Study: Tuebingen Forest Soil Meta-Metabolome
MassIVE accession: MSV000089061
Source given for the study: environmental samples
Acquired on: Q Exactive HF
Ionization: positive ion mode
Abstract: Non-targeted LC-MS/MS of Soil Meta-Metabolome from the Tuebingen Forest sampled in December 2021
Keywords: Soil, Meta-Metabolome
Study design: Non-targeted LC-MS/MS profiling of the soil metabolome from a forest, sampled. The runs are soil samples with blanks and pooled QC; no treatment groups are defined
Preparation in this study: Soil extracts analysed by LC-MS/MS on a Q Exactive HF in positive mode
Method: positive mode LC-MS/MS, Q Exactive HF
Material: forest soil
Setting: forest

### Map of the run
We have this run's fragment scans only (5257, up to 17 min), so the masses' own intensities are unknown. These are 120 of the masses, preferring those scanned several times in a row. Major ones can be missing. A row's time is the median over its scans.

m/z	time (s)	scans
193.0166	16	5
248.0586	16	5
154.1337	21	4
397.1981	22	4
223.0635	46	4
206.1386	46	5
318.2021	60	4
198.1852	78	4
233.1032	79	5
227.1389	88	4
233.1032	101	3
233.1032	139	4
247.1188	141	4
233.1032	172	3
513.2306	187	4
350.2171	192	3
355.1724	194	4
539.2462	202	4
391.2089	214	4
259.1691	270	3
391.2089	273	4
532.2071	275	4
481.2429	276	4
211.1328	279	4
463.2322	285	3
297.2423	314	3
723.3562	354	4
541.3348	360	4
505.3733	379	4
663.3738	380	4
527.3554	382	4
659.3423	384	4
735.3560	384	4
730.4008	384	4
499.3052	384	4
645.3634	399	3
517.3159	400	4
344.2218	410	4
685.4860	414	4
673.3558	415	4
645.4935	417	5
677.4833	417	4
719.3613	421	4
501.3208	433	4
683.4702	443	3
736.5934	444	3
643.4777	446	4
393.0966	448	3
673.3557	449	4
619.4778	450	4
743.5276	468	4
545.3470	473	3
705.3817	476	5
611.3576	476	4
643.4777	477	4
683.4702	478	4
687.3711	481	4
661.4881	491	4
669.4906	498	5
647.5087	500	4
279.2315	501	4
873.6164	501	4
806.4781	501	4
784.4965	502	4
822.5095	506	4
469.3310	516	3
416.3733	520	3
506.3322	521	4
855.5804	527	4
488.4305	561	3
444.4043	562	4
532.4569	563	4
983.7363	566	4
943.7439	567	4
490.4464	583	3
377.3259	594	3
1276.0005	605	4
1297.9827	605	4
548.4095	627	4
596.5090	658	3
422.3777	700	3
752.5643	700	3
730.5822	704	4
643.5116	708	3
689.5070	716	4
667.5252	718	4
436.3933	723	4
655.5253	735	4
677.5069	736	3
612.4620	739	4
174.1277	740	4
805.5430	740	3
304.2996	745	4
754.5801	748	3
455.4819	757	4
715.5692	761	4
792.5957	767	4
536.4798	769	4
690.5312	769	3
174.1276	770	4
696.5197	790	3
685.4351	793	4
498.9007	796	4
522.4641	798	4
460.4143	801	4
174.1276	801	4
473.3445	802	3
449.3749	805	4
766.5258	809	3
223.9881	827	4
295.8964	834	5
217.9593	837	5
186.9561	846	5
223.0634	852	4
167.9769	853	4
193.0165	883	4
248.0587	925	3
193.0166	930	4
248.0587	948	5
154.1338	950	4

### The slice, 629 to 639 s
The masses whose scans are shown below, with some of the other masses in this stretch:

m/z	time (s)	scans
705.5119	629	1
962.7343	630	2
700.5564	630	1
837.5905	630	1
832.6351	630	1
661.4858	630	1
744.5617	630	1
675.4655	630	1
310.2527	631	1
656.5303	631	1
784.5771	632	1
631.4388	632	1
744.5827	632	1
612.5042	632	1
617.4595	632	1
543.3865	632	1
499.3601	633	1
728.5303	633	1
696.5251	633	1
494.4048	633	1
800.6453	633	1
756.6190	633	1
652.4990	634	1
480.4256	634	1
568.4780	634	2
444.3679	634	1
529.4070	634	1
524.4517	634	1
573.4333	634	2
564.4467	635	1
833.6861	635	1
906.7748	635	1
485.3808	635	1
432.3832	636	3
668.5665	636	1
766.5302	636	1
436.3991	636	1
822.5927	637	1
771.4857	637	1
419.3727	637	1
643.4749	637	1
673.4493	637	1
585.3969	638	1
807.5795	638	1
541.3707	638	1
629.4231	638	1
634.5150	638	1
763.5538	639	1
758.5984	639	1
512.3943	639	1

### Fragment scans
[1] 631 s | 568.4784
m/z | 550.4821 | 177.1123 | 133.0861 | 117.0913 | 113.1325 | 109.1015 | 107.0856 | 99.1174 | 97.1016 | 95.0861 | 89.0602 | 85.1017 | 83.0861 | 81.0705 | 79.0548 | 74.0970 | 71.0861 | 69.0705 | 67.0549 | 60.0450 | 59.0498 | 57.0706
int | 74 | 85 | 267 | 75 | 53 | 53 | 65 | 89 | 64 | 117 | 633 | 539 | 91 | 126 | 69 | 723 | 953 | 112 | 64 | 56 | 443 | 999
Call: The ion is C30H66NO8+. Likely class: Organooxygen compounds.
Annotated peaks:
57.0706 C4H9+
59.0498 C3H7O+
67.0549 C5H7+
69.0705 C5H9+
71.0861 C5H11+
79.0548 C6H7+
81.0705 C6H9+
83.0861 C6H11+
85.1017 C6H13+
95.0861 C7H11+
97.1016 C7H13+
99.1174 C7H15+
107.0856 C8H11+
109.1015 C8H13+
113.1325 C8H17+
117.0913 C6H13O2+

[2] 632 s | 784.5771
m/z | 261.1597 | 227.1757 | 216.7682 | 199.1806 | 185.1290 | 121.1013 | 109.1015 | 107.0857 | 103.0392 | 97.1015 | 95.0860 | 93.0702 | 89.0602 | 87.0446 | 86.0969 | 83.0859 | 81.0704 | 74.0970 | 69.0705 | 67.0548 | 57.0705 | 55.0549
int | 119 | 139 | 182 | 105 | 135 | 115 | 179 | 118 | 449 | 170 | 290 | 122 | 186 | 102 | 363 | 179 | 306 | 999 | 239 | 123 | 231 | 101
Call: The ion is C40H82NO13+. This scan alone may not settle the call.
Annotated peaks:
55.0549 C4H7+
57.0705 C4H9+
67.0548 C5H7+
69.0705 C5H9+
81.0704 C6H9+
83.0859 C6H11+
87.0446 C4H7O2+
89.0602 C4H9O2+
93.0702 C7H9+
95.0860 C7H11+
97.1015 C7H13+
103.0392 C4H7O3+
107.0857 C8H11+
109.1015 C8H13+

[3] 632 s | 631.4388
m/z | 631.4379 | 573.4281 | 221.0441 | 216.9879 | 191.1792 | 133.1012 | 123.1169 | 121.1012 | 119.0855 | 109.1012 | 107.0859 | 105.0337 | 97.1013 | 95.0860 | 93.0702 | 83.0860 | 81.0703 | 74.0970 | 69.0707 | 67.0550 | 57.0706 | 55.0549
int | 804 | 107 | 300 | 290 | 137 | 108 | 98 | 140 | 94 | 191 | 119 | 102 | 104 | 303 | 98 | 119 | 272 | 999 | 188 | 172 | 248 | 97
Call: Best ion formula, uncertain: C32H64NaO10+. Another ion of the same compound would help confirm this.
Annotated peaks:
55.0549 C4H7+
57.0706 C4H9+
67.0550 C5H7+
69.0707 C5H9+
81.0703 C6H9+
83.0860 C6H11+
93.0702 C7H9+
95.0860 C7H11+
97.1013 C7H13+
105.0337 C7H5O+
107.0859 C8H11+
109.1012 C8H13+
119.0855 C9H11+
191.1792 C14H23+
631.4379 C32H64NaO10+ precursor

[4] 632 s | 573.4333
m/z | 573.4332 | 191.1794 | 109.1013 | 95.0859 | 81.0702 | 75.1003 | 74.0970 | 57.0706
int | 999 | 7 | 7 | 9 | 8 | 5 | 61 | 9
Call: The ion is C30H62NaO8+. Another ion of the same compound would help confirm this.

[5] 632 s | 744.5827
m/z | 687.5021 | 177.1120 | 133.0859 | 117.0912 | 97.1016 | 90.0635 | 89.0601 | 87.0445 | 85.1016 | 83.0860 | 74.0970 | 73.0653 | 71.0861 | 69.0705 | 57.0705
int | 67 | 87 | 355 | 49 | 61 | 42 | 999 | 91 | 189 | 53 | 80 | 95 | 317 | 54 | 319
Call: C38H82NO12+; most likely C38H78O12 as [M+NH4]+. No structure assigned. Likely class: Organooxygen compounds.
Annotated peaks:
57.0705 C4H9+
69.0705 C5H9+
71.0861 C5H11+
73.0653 C4H9O+
83.0860 C6H11+
85.1016 C6H13+
87.0445 C4H7O2+
89.0601 C4H9O2+
97.1016 C7H13+
117.0912 C6H13O2+
177.1120 C8H17O4+
Candidates for C38H78O12 [M+NH4]+, with the chance of each:
CCCCCCCCCCCCCCCCOCCOCCOCCOCCOCCOCCOCCOCCOCCOCCOCCO (0.44)
none of these (0.56)

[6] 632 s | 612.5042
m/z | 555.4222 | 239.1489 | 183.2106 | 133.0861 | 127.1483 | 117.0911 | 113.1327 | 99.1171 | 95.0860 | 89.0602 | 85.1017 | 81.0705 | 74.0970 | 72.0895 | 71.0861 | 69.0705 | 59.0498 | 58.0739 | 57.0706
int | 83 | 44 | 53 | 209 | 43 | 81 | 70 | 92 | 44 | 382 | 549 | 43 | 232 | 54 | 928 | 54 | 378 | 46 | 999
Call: The ion is C32H70NO9+. Likely class: Organooxygen compounds.
Annotated peaks:
57.0706 C4H9+
59.0498 C3H7O+
69.0705 C5H9+
71.0861 C5H11+
81.0705 C6H9+
85.1017 C6H13+
95.0860 C7H11+
99.1171 C7H15+
113.1327 C8H17+
117.0911 C6H13O2+
127.1483 C9H19+
183.2106 C13H27+
239.1489 C10H23O6+

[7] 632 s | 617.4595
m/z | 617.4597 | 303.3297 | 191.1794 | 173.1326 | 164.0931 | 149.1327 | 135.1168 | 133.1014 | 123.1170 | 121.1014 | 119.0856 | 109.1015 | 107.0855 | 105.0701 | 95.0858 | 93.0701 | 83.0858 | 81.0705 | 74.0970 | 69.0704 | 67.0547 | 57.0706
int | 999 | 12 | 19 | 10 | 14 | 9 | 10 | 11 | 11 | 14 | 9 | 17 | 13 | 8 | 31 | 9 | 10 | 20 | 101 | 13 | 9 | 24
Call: C32H66NaO9+; most likely C32H66O9 as [M+Na]+. No structure assigned. Another ion of the same compound would help confirm this.
Annotated peaks:
57.0706 C4H9+
67.0547 C5H7+
69.0704 C5H9+
81.0705 C6H9+
83.0858 C6H11+
93.0701 C7H9+
95.0858 C7H11+
105.0701 C8H9+
107.0855 C8H11+
109.1015 C8H13+
119.0856 C9H11+
149.1327 C11H17+
173.1326 C13H17+
191.1794 C14H23+
617.4597 C32H66NaO9+ precursor

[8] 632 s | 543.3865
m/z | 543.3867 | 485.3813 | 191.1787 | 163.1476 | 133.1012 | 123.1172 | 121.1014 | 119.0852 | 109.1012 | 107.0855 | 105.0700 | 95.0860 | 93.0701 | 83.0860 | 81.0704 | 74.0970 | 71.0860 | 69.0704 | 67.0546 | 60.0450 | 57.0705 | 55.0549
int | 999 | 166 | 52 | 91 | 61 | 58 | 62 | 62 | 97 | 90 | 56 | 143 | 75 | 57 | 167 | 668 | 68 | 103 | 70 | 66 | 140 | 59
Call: Low-mass fragments fit 119.0852 C9H11+, 109.1012 C8H13+, 107.0855 C8H11+, 105.0700 C8H9+, 95.0860 C7H11+, 93.0701 C7H9+, 83.0860 C6H11+, 81.0704 C6H9+, 71.0860 C5H11+, 69.0704 C5H9+, 67.0546 C5H7+. No confident formula. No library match.

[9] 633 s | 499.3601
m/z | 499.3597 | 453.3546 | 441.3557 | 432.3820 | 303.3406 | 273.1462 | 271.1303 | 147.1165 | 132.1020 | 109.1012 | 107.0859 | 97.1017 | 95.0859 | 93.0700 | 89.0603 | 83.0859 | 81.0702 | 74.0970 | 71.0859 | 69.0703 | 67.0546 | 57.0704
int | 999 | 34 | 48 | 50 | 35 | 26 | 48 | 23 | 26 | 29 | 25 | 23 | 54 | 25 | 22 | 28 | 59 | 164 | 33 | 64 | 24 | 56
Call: Neutral losses: CH2O2 to 453.3546. Low-mass fragments fit 132.1020 C6H14NO2+, 109.1012 C8H13+, 107.0859 C8H11+, 97.1017 C7H13+, 95.0859 C7H11+, 93.0700 C7H9+, 83.0859 C6H11+, 81.0702 C6H9+, 71.0859 C5H11+, 69.0703 C5H9+, 67.0546 C5H7+, 57.0704 C4H9+. No confident formula. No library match.

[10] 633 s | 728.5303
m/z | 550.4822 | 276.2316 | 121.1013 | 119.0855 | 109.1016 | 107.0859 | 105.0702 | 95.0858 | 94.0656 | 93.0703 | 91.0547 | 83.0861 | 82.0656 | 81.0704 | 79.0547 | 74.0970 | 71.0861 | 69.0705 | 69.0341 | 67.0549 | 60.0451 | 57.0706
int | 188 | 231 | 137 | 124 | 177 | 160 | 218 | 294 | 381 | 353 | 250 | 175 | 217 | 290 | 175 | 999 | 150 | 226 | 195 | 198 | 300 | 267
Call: Low-mass fragments fit 119.0855 C9H11+, 109.1016 C8H13+, 107.0859 C8H11+, 105.0702 C8H9+, 95.0858 C7H11+, 94.0656 C6H8N+, 93.0703 C7H9+, 91.0547 C7H7+, 83.0861 C6H11+, 82.0656 C5H8N+, 81.0704 C6H9+, 79.0547 C6H7+. No confident formula. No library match.

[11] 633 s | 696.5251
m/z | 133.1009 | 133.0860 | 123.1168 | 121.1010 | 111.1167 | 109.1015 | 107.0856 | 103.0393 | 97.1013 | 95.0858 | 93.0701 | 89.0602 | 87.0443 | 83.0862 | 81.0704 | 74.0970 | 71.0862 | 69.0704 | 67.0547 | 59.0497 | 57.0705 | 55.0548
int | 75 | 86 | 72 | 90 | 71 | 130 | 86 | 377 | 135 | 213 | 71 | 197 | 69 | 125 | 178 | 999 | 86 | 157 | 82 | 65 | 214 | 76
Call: Best ion formula, uncertain: C36H74NO11+. Likely class: Fatty Acyls. This scan alone may not settle the call.
Annotated peaks:
55.0548 C4H7+
57.0705 C4H9+
59.0497 C3H7O+
67.0547 C5H7+
69.0704 C5H9+
71.0862 C5H11+
81.0704 C6H9+
83.0862 C6H11+
87.0443 C4H7O2+
89.0602 C4H9O2+
93.0701 C7H9+
95.0858 C7H11+
97.1013 C7H13+
103.0393 C4H7O3+
107.0856 C8H11+
109.1015 C8H13+
111.1167 C8H15+

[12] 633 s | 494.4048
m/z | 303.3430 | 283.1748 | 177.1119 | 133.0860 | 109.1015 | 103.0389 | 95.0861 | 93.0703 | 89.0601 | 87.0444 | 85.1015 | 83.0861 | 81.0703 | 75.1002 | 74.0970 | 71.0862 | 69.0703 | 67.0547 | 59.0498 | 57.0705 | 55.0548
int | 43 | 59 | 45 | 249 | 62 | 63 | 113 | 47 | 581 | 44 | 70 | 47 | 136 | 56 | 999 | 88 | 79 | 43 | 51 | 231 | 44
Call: Best ion formula, uncertain: C26H56NO7+. Another ion of the same compound would help confirm this.
Annotated peaks:
55.0548 C4H7+
57.0705 C4H9+
59.0498 C3H7O+
67.0547 C5H7+
69.0703 C5H9+
71.0862 C5H11+
74.0970 C4H12N+
81.0703 C6H9+
83.0861 C6H11+
85.1015 C6H13+
87.0444 C4H7O2+
93.0703 C7H9+
95.0861 C7H11+
103.0389 C4H7O3+
109.1015 C8H13+
283.1748 C12H27O7+

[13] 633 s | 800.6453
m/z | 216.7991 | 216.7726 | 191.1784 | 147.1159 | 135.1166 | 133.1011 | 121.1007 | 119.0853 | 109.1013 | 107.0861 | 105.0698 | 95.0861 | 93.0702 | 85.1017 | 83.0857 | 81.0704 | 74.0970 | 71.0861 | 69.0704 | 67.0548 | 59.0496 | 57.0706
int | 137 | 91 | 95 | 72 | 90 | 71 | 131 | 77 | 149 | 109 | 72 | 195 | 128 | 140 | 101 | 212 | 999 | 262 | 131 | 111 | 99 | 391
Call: Best ion formula, uncertain: C42H90NO12+. This spectrum alone may not be enough to confirm it.
Annotated peaks:
57.0706 C4H9+
59.0496 C3H7O+
67.0548 C5H7+
69.0704 C5H9+
71.0861 C5H11+
81.0704 C6H9+
83.0857 C6H11+
85.1017 C6H13+
93.0702 C7H9+
95.0861 C7H11+
105.0698 C8H9+
107.0861 C8H11+
109.1013 C8H13+
119.0853 C9H11+

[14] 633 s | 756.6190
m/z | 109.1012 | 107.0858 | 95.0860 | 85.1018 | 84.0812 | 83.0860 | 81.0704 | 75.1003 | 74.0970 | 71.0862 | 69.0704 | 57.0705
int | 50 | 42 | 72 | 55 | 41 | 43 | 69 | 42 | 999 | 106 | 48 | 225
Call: Best ion formula, uncertain: C40H86NO11+. This spectrum alone may not be enough to confirm it.
Annotated peaks:
57.0705 C4H9+
69.0704 C5H9+
71.0862 C5H11+
81.0704 C6H9+
83.0860 C6H11+
85.1018 C6H13+
95.0860 C7H11+
107.0858 C8H11+
109.1012 C8H13+

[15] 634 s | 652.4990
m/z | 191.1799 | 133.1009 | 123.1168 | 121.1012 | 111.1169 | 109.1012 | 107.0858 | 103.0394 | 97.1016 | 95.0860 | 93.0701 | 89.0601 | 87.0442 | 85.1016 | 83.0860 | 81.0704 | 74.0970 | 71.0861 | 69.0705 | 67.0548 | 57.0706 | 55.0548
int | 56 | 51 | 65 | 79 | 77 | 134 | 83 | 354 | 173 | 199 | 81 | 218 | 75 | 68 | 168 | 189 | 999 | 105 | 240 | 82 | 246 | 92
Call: The ion is C34H70NO10+. Likely class: Fatty Acyls. This scan alone may not settle the call.
Annotated peaks:
55.0548 C4H7+
57.0706 C4H9+
67.0548 C5H7+
69.0705 C5H9+
71.0861 C5H11+
81.0704 C6H9+
83.0860 C6H11+
85.1016 C6H13+
87.0442 C4H7O2+
93.0701 C7H9+
95.0860 C7H11+
97.1016 C7H13+
103.0394 C4H7O3+
107.0858 C8H11+
109.1012 C8H13+
111.1169 C8H15+
191.1799 C14H23+

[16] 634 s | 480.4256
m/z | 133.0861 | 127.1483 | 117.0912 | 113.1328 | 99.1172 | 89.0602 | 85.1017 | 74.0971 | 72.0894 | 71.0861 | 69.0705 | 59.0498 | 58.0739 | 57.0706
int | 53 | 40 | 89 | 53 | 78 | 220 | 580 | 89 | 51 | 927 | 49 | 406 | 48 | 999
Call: Tentatively CCCCCCCCCCCCCOCC(C)OCC(C)OCC(C)OCCOCCO or a related isomer (C26H54O6, [M+NH4]+). Likely class: Organooxygen compounds.
Annotated peaks:
57.0706 C4H9+
59.0498 C3H7O+
69.0705 C5H9+
71.0861 C5H11+
85.1017 C6H13+
99.1172 C7H15+
113.1328 C8H17+
117.0912 C6H13O2+
127.1483 C9H19+
Candidates for C26H54O6 [M+NH4]+, with the chance of each:
CCCCCCCCCCCCCOCC(C)OCC(C)OCC(C)OCCOCCO (0.35)
CCCCCCCCCCCCCCOCC(C)OCC(C)OCCOCCOCCO (0.05)
none of these (0.60)

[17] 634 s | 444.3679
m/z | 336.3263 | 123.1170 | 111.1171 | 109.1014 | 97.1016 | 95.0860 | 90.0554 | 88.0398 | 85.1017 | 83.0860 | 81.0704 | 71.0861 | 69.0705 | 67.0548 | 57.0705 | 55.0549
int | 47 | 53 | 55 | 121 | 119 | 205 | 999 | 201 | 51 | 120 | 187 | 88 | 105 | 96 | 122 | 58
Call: C25H50NO5+; most likely C25H49NO5 as [M+H]+. No structure assigned.
Annotated peaks:
55.0549 C4H7+
57.0705 C4H9+
67.0548 C5H7+
69.0705 C5H9+
71.0861 C5H11+
81.0704 C6H9+
83.0860 C6H11+
85.1017 C6H13+
88.0398 C3H6NO2+
90.0554 C3H8NO2+
95.0860 C7H11+
97.1016 C7H13+
109.1014 C8H13+
111.1171 C8H15+
336.3263 C22H42NO+

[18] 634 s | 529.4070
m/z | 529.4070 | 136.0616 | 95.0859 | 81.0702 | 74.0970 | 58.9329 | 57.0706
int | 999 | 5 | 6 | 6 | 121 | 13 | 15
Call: The ion is C28H58NaO7+. Another ion of the same compound would help confirm this.

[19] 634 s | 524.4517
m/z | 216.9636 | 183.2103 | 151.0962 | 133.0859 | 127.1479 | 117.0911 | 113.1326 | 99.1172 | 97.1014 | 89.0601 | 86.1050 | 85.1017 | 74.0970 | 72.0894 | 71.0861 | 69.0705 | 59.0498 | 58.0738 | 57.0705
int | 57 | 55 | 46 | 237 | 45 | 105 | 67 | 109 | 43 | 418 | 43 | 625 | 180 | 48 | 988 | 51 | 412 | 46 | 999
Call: C28H62NO7+; most likely C28H58O7 as [M+NH4]+. No structure assigned. Likely class: Organooxygen compounds. This scan alone may not settle the call.
Annotated peaks:
57.0705 C4H9+
59.0498 C3H7O+
69.0705 C5H9+
71.0861 C5H11+
85.1017 C6H13+
97.1014 C7H13+
99.1172 C7H15+
113.1326 C8H17+
117.0911 C6H13O2+
127.1479 C9H19+
151.0962 C6H15O4+
183.2103 C13H27+
Candidates for C28H58O7 [M+NH4]+, with the chance of each:
CCCCCCCCCCCCOCC(C)OCC(C)OCC(C)OCC(C)OCCOCCO (0.11)
CCCCCCCCCCOCC(C)OCC(C)OCC(C)OCC(C)OCC(C)OCC(C)O (in silico) (0.08)
none of these (0.81)

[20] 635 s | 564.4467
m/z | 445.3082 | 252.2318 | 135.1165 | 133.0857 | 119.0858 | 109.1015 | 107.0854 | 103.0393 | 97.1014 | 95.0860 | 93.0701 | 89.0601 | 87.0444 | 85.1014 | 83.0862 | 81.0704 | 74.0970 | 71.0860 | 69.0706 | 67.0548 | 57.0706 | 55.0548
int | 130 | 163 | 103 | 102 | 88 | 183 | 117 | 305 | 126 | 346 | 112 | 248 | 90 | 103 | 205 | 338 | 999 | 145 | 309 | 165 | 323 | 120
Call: Best ion formula, uncertain: C30H62NO8+. This scan alone may not settle the call.
Annotated peaks:
55.0548 C4H7+
57.0706 C4H9+
67.0548 C5H7+
69.0706 C5H9+
71.0860 C5H11+
81.0704 C6H9+
83.0862 C6H11+
85.1014 C6H13+
87.0444 C4H7O2+
93.0701 C7H9+
95.0860 C7H11+
97.1014 C7H13+
103.0393 C4H7O3+
107.0854 C8H11+
109.1015 C8H13+
119.0858 C9H11+
252.2318 C16H30NO+

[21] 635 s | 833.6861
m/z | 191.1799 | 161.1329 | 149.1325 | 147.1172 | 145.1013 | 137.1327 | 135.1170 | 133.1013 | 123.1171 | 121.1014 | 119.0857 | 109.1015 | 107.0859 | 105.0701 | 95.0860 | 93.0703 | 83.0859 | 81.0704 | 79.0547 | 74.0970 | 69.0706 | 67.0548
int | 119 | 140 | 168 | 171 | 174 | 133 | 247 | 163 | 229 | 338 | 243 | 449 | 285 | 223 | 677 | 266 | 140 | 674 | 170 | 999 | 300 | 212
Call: Low-mass fragments fit 161.1329 C12H17+, 149.1325 C11H17+, 137.1327 C10H17+, 119.0857 C9H11+, 109.1015 C8H13+, 107.0859 C8H11+, 105.0701 C8H9+, 95.0860 C7H11+, 93.0703 C7H9+, 83.0859 C6H11+, 81.0704 C6H9+, 79.0547 C6H7+. No confident formula. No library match.

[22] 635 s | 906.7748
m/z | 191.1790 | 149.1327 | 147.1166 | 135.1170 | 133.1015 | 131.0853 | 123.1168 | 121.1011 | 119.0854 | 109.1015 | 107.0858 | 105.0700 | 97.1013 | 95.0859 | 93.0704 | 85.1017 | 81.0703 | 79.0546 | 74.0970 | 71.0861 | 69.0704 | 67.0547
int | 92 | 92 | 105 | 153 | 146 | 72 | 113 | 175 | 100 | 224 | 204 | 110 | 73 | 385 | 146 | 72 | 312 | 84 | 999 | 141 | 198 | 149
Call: Best ion formula, uncertain: C55H104NO8+. This spectrum alone may not be enough to confirm it.
Annotated peaks:
67.0547 C5H7+
69.0704 C5H9+
71.0861 C5H11+
79.0546 C6H7+
81.0703 C6H9+
85.1017 C6H13+
93.0704 C7H9+
95.0859 C7H11+
97.1013 C7H13+
105.0700 C8H9+
107.0858 C8H11+
109.1015 C8H13+
119.0854 C9H11+
149.1327 C11H17+
191.1790 C14H23+

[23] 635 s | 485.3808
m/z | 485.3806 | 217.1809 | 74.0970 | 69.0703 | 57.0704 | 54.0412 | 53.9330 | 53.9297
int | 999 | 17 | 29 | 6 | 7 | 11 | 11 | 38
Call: Elutes with scan 16, and together they fit one molecule, C26H54O6, as [M+NH4]+ there and [M+Na]+ here. That would make the ion C26H54NaO6+.

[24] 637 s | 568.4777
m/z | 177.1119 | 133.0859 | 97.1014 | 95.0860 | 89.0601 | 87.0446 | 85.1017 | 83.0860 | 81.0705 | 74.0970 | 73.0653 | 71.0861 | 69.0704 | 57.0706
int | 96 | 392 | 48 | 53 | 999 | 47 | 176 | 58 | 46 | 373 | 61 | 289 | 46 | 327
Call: The ion is C30H66NO8+. Likely class: Organooxygen compounds.
Annotated peaks:
57.0706 C4H9+
69.0704 C5H9+
71.0861 C5H11+
73.0653 C4H9O+
81.0705 C6H9+
83.0860 C6H11+
85.1017 C6H13+
87.0446 C4H7O2+
95.0860 C7H11+
97.1014 C7H13+

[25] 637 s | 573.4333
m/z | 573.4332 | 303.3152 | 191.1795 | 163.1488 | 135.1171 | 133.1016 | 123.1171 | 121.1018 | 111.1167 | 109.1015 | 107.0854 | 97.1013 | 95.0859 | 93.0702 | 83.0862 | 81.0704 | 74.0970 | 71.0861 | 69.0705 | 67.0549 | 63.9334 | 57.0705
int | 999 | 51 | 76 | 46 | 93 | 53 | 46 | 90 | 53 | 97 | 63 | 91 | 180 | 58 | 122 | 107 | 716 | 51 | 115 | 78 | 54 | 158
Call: The ion is C30H62NaO8+. Likely class: Organooxygen compounds. Another ion of the same compound would help confirm this.
Annotated peaks:
57.0705 C4H9+
67.0549 C5H7+
69.0705 C5H9+
71.0861 C5H11+
81.0704 C6H9+
83.0862 C6H11+
93.0702 C7H9+
95.0859 C7H11+
97.1013 C7H13+
107.0854 C8H11+
109.1015 C8H13+
111.1167 C8H15+
163.1488 C12H19+
191.1795 C14H23+
573.4332 C30H62NaO8+ precursor

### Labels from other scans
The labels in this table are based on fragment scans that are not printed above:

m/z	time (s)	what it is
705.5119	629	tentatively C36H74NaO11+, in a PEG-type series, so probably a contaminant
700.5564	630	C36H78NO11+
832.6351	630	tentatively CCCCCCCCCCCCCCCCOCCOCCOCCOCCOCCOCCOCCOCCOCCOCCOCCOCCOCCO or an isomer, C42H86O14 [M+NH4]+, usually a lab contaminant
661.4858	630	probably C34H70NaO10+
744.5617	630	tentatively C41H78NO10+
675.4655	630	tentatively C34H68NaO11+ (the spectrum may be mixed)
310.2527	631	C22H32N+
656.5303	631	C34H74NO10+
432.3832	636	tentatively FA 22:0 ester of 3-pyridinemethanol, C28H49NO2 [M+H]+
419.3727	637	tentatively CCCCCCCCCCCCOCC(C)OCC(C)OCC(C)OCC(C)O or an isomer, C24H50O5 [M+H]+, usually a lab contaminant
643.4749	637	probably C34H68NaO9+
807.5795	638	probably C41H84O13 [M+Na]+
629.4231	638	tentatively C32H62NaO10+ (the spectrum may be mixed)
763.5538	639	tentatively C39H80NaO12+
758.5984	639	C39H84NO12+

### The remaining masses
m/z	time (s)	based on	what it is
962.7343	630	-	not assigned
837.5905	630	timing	probably [M+Na]+ of the molecule that gives 832.6351 (C42H86O14), usually a lab contaminant
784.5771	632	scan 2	probably C40H82NO13+
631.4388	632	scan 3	tentatively C32H64NaO10+
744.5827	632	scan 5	probably C38H78O12 [M+NH4]+
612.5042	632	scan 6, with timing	probably [M+NH4]+ of the molecule that gives 617.4595 (C32H66O9)
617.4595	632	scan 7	probably C32H66O9 [M+Na]+
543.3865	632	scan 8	not assigned
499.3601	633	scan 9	not assigned
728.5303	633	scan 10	not assigned
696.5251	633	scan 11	tentatively C36H74NO11+
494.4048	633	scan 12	tentatively C26H56NO7+
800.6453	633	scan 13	tentatively C42H90NO12+
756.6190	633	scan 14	tentatively C40H86NO11+
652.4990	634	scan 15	probably C34H70NO10+
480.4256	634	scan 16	tentatively CCCCCCCCCCCCCOCC(C)OCC(C)OCC(C)OCCOCCO or an isomer, C26H54O6 [M+NH4]+, usually a lab contaminant
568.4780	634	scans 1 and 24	C30H66NO8+
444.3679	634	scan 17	probably C25H49NO5 [M+H]+
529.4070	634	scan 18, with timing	probably [M+Na]+ of the molecule that gives 524.4517 (C28H58O7)
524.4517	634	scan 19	probably C28H58O7 [M+NH4]+
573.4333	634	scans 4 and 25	probably C30H62NaO8+
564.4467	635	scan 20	tentatively C30H62NO8+
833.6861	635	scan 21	not assigned
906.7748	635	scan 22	tentatively C55H104NO8+
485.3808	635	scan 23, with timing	probably [M+Na]+ of the molecule that gives 480.4256 (tentatively CCCCCCCCCCCCCOCC(C)OCC(C)OCC(C)OCCOCCO or an isomer), usually a lab contaminant
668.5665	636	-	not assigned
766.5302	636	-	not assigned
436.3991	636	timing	probably [M+NH4]+ of the molecule that gives 419.3727 (tentatively CCCCCCCCCCCCOCC(C)OCC(C)OCC(C)OCC(C)O or an isomer), usually a lab contaminant
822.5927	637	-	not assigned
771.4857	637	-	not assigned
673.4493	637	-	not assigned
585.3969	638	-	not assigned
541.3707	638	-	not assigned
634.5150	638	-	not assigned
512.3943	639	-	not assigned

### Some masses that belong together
- At 630 s, 2 masses probably come from one molecule, tentatively CCCCCCCCCCCCCCCCOCCOCCOCCOCCOCCOCCOCCOCCOCCOCCOCCOCCOCCO or an isomer (C42H86O14), usually a lab contaminant: 832.6351 [M+NH4]+ and 837.5905 [M+Na]+.
- At 632 s, 2 masses probably come from one molecule, C32H66O9: 617.4595 [M+Na]+ and 612.5042 [M+NH4]+.
- At 634 s, 2 masses probably come from one molecule, tentatively CCCCCCCCCCCCCOCC(C)OCC(C)OCC(C)OCCOCCO or an isomer (C26H54O6), usually a lab contaminant: 480.4256 [M+NH4]+ and 485.3808 [M+Na]+.
- At 634 s, 2 masses probably come from one molecule, C28H58O7: 524.4517 [M+NH4]+ and 529.4070 [M+Na]+.
- At 637 s, 2 masses probably come from one molecule, tentatively CCCCCCCCCCCCOCC(C)OCC(C)OCC(C)OCC(C)O or an isomer (C24H50O5), usually a lab contaminant: 419.3727 [M+H]+ and 436.3991 [M+NH4]+.